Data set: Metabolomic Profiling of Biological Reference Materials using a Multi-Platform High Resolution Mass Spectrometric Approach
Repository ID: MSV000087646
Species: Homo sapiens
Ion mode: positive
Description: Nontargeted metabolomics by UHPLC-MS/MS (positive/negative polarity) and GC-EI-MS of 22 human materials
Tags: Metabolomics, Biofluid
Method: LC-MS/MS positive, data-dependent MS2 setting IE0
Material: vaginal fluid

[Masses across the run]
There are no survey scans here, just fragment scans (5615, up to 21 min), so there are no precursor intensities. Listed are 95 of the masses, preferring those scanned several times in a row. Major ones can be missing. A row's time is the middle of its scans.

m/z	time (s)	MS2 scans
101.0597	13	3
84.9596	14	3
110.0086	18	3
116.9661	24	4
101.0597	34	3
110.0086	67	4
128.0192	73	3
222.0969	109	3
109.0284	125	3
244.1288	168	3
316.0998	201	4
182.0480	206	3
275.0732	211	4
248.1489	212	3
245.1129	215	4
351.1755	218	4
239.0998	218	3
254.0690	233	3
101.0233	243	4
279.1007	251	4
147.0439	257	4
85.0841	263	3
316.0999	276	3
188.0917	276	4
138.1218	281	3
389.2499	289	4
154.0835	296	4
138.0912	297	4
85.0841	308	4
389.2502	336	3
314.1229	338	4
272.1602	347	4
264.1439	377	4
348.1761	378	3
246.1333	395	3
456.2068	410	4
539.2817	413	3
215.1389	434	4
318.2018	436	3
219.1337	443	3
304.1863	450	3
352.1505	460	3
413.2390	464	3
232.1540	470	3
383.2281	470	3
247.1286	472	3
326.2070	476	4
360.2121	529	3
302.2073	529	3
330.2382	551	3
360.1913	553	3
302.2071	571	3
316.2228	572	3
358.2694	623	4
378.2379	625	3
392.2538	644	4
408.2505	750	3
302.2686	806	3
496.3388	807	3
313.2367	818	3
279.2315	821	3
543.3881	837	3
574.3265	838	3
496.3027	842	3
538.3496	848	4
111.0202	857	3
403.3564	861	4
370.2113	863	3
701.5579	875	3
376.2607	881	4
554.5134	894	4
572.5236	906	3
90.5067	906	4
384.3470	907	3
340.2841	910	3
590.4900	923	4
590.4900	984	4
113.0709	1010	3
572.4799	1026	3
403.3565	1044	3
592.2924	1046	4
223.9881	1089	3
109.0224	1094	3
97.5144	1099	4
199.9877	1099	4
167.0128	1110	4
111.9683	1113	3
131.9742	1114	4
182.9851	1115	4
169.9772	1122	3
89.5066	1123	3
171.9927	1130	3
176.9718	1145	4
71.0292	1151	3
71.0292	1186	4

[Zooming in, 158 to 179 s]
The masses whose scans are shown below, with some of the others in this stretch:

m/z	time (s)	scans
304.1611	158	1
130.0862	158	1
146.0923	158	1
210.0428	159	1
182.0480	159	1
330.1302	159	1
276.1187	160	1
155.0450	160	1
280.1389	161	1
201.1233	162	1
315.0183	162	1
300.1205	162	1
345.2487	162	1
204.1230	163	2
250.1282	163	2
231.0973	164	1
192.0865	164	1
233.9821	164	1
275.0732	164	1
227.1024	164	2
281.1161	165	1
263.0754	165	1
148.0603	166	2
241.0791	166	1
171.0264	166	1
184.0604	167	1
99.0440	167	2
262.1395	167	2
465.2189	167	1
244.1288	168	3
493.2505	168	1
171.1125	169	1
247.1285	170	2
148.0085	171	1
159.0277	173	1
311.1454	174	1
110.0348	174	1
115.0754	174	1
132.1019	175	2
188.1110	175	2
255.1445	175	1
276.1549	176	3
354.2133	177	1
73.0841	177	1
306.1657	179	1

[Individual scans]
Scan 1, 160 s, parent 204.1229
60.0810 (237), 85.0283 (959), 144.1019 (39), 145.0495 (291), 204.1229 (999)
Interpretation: Peaks explained: 145.0495 C6H9O4+, 144.1019 C7H14NO2+, 85.0283 C4H5O2+, 60.0810 C3H10N+. Ion formula C9H18NO4+; adduct and structure open. Confidence 1.00.

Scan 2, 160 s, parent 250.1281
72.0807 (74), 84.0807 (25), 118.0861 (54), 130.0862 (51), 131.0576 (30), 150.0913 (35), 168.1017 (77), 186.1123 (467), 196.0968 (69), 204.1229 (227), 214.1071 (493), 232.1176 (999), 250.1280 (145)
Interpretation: Ion C10H20NO6+, likely [M+H]+ of C10H19NO6; structure open. Confidence 0.98. Likely class: Carboxylic acids and derivatives.
Ranked candidates for C10H19NO6 [M+H]+:
  0.14 CC(C)C(NCC1(O)OCC(O)C1O)C(=O)O (in silico)
  0.13 CC(C)C(NCC(=O)C(O)C(O)CO)C(=O)O
  0.04 O=C(O)CCCCNCC1(O)OCC(O)C1O
  0.69 other

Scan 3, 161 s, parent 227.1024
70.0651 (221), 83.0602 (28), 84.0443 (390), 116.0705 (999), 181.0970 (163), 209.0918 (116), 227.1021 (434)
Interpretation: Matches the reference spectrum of PyroGlu-Pro. Formula C10H14N2O4, ion [M+H]+, structure O=C1CCC(C(=O)N2CCCC2C(=O)O)N1.

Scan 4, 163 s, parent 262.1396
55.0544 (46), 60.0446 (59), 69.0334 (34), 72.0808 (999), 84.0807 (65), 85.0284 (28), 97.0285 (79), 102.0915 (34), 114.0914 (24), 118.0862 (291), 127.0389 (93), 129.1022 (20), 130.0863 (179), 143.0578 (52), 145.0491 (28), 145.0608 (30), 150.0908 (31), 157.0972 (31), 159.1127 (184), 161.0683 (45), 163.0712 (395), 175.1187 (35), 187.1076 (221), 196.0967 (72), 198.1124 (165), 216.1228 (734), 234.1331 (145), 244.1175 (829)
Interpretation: Assigned product ions: 187.1076 C8H15N2O3+, 163.0712 C5H11N2O4+, 118.0862 C5H12NO2+, 72.0808 C4H10N+. Ion C10H20N3O5+, likely [M+H]+ of C10H19N3O5; structure open. Confidence 0.90.
Ranked candidates for C10H19N3O5 [M+H]+:
  0.16 Val-Ser-Gly, CC(C)C(N)C(=O)NC(CO)C(=O)NCC(=O)O
  0.84 other

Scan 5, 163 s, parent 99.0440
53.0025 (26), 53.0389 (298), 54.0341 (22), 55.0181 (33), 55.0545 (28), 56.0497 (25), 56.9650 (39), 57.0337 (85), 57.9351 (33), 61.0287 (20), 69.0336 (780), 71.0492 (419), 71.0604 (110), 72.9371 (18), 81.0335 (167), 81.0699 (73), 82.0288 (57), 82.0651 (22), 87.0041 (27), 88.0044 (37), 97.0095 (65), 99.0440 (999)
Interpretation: Fragment formulas: 81.0335 C5H5O+, 71.0492 C4H7O+, 69.0336 C4H5O+, 57.0337 C3H5O+, 55.0181 C3H3O+, 53.0389 C4H5+. Ion formula C5H7O2+; adduct and structure open. Confidence 1.00.

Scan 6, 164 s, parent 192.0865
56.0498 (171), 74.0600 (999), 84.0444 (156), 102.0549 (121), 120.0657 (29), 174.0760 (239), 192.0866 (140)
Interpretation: Assigned product ions: 174.0760 C7H12NO4+, 74.0600 C3H8NO+. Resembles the [M+H]+ spectrum of a known compound (CC(=O)NC(C(=O)O)C(C)O, m/z 162.0761); the precursor differs by +CH2O. Ion C7H14NO5+, neutral C7H13NO5. The formula is firmer than the structure.

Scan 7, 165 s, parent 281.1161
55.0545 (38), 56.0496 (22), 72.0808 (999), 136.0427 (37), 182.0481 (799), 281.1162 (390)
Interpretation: Ion C10H21N2O5S+, likely [M+H]+ of C10H20N2O5S; structure open. Confidence 1.00. Likely class: Carboxylic acids and derivatives.
Ranked candidates for C10H20N2O5S [M+H]+:
  0.09 CC(C)C(N)C(=O)NC(CCS(C)(=O)=O)C(=O)O (in silico)
  0.06 2-(2-aminopentanoylamino)-4-methylsulfonylbutanoic acid, CCCC(N)C(=O)NC(CCS(C)(=O)=O)C(=O)O
  0.85 other

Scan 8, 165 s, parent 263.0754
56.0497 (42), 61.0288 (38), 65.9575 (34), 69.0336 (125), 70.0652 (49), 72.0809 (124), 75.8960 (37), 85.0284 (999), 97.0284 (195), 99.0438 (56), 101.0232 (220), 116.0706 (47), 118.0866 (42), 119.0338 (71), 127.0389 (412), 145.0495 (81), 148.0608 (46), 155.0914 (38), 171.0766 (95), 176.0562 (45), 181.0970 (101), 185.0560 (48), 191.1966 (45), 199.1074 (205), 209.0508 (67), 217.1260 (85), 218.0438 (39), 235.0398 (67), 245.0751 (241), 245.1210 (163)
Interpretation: Precursor loses C6H10O5 to 101.0232. Fragment formulas: 127.0389 C6H7O3+, 101.0232 C4H5O3+, 85.0284 C4H5O2+. Ion formula probably C10H15O8+. Confidence 0.55.
Ranked candidates for C10H14O8 [M+H]+:
  0.14 O=C1C=CC(OC2OC(CO)C(O)C(O)C2O)O1
  0.86 other

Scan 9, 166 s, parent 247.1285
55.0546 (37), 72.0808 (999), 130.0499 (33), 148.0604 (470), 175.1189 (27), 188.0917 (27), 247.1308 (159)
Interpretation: Peaks explained: 148.0604 C5H10NO4+, 72.0808 C4H10N+. [M+H]+, C10H18N2O5, O=C(O)CCC(NC(=O)C(N)C(C)C)C(=O)O, Val-Glu [level 2] Isomers are not excluded. Compound class: Organic acids and derivatives > Carboxylic acids and derivatives.

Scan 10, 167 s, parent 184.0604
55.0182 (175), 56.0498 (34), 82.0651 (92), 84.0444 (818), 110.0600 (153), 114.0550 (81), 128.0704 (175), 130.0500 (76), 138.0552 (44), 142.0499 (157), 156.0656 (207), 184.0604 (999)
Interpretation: Ion formula C8H10NO4+; adduct and structure open. Possibly formed in the source. Confidence 0.99.

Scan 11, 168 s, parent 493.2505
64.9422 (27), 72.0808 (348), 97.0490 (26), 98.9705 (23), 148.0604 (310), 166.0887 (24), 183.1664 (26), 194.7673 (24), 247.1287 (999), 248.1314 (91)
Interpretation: Elutes with scan 9, and the two masses fit one molecule, C10H18N2O5, as [M+H]+ there and [2M+H]+ here. [2M+H]+ of C10H18N2O5; a weak lead is Val-Glu, CC(C)C(N)C(=O)NC(CCC(=O)O)C(=O)O or something close to it. This ion alone may not settle the call. Confidence 0.52.

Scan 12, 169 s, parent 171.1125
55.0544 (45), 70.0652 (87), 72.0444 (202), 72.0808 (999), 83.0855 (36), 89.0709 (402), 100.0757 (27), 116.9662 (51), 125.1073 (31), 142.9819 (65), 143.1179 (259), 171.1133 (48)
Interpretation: Fragment formulas: 143.1179 C7H15N2O+, 89.0709 C3H9N2O+, 72.0808 C4H10N+, 72.0444 C3H6NO+. Ion formula C8H15N2O2+; adduct and structure open. Confidence 1.00. Likely class: Carboxylic acids and derivatives.

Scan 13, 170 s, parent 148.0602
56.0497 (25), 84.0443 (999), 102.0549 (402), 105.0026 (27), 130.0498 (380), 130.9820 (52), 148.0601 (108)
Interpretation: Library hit: glutamic acid; C5H9NO4; [M+H]+; NC(CCC(=O)O)C(=O)O. (Organic acids and derivatives / Carboxylic acids and derivatives)

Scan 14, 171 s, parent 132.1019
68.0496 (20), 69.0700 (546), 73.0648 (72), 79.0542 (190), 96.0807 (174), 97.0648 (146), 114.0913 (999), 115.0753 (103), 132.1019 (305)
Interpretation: C6H13NO2, [M+H]+: Aminocaproic acid or an isomer (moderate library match). NCCCCCC(=O)O

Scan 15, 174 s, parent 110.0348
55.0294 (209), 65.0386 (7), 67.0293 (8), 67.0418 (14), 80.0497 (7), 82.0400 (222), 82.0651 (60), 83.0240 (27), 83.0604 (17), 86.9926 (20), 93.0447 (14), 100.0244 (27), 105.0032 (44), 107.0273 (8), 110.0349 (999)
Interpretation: Ion formula C4H4N3O+; adduct and structure open. This ion alone may not settle the call. Confidence 0.97.

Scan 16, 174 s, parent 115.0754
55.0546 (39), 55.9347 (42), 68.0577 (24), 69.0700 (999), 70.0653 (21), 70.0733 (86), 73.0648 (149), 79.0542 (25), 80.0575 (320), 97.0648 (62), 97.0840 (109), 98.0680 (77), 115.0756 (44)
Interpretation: Precursor loses C2H2O to 73.0648, CH2O2 to 69.0700. Ion C6H11O2+, likely [M+H]+ of C6H10O2; structure open. Confidence 0.82.
Ranked candidates for C6H10O2 [M+H]+:
  0.07 5-Hexanolide, CC1CCCC(=O)O1
  0.05 3-hexenoic acid, CCC=CCC(=O)O
  0.04 Caprolactone, O=C1CCCCCO1
  0.03 4-propan-2-yloxetan-2-one, CC(C)C1CC(=O)O1
  0.03 4-ethyl-4-methyloxetan-2-one, CCC1(C)CC(=O)O1
  0.78 other

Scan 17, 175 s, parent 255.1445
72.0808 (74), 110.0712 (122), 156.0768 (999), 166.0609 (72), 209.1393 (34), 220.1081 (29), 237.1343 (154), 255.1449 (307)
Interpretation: Precursor loses H2O to 237.1343. [M+H]+ of C11H18N4O3; a weak lead is valylhistidine, CC(C)C(N)C(=O)NC(Cc1cnc[nH]1)C(=O)O or something close to it. Confidence 0.53. Likely class: Carboxylic acids and derivatives.
Ranked candidates for C11H18N4O3 [M+H]+:
  0.39 valylhistidine, CC(C)C(N)C(=O)NC(Cc1cnc[nH]1)C(=O)O
  0.61 other

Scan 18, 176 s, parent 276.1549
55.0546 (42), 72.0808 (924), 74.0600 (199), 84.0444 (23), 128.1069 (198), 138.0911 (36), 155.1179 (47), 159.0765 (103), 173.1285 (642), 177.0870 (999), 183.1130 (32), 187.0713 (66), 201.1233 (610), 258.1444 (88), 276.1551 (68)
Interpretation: Ion C11H22N3O5+, likely [M+H]+ of C11H21N3O5; structure open. Confidence 1.00. Likely class: Carboxylic acids and derivatives.
Ranked candidates for C11H21N3O5 [M+H]+:
  0.44 Val-Thr-Gly, CC(C)C(N)C(=O)NC(C(=O)NCC(=O)O)C(C)O
  0.56 other

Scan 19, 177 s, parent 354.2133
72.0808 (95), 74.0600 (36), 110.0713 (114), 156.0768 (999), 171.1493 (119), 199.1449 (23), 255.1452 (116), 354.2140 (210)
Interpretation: [M+H]+ of C16H27N5O4; a weak lead is CC(C)C(N)C(=O)NC(C(=O)NC(Cc1cnc[nH]1)C(=O)O)C(C)C or something close to it. Confidence 0.60.

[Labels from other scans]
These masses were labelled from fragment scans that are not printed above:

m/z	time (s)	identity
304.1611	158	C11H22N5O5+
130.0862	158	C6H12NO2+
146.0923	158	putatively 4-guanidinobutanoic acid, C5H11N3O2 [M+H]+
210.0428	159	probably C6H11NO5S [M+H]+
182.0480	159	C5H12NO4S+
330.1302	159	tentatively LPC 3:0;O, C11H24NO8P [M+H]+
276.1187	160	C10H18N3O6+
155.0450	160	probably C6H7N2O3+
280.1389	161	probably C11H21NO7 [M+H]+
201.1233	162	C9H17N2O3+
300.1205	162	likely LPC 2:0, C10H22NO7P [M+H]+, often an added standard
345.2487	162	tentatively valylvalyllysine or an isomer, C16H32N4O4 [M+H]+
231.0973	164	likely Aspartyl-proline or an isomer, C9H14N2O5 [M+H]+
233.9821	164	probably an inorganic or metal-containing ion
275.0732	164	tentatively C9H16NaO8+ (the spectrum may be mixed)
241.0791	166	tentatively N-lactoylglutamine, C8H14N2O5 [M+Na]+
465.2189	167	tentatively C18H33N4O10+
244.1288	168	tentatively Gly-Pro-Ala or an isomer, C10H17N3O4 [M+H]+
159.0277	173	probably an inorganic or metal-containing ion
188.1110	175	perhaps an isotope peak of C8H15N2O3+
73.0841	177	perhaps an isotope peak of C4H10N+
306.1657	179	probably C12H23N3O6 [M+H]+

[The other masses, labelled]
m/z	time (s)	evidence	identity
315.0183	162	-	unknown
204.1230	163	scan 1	C9H18NO4+
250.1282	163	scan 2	probably C10H19NO6 [M+H]+
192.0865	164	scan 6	probably C7H13NO5 [M+H]+
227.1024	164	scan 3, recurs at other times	putatively PyroGlu-Pro, C10H14N2O4 [M+H]+ (perhaps background, or a peak's tail)
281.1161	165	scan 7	probably C10H20N2O5S [M+H]+
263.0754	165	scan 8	tentatively C10H15O8+
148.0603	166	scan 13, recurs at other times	putatively glutamic acid, C5H9NO4 [M+H]+ (perhaps background, or a peak's tail)
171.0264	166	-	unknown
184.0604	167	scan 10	C8H10NO4+
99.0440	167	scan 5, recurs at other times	C5H7O2+ (perhaps background, or a peak's tail)
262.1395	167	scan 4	probably C10H19N3O5 [M+H]+
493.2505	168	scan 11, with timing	probably [2M+H]+ of the molecule that gives 247.1285 (putatively Val-Glu)
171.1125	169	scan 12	C8H15N2O2+
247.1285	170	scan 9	putatively Val-Glu, C10H18N2O5 [M+H]+
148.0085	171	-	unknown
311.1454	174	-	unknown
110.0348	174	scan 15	probably C4H4N3O+
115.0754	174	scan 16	probably C6H10O2 [M+H]+
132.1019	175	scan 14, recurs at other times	tentatively Aminocaproic acid or an isomer, C6H13NO2 [M+H]+ (perhaps background, or a peak's tail)
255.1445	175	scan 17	tentatively valylhistidine or an isomer, C11H18N4O3 [M+H]+
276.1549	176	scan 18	probably C11H21N3O5 [M+H]+
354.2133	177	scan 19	tentatively CC(C)C(N)C(=O)NC(C(=O)NC(Cc1cnc[nH]1)C(=O)O)C(C)C or an isomer, C16H27N5O4 [M+H]+

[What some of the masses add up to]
- At 170 s, 2 masses probably come from one molecule, putatively Val-Glu (C10H18N2O5): 247.1285 [M+H]+ and 493.2505 [2M+H]+.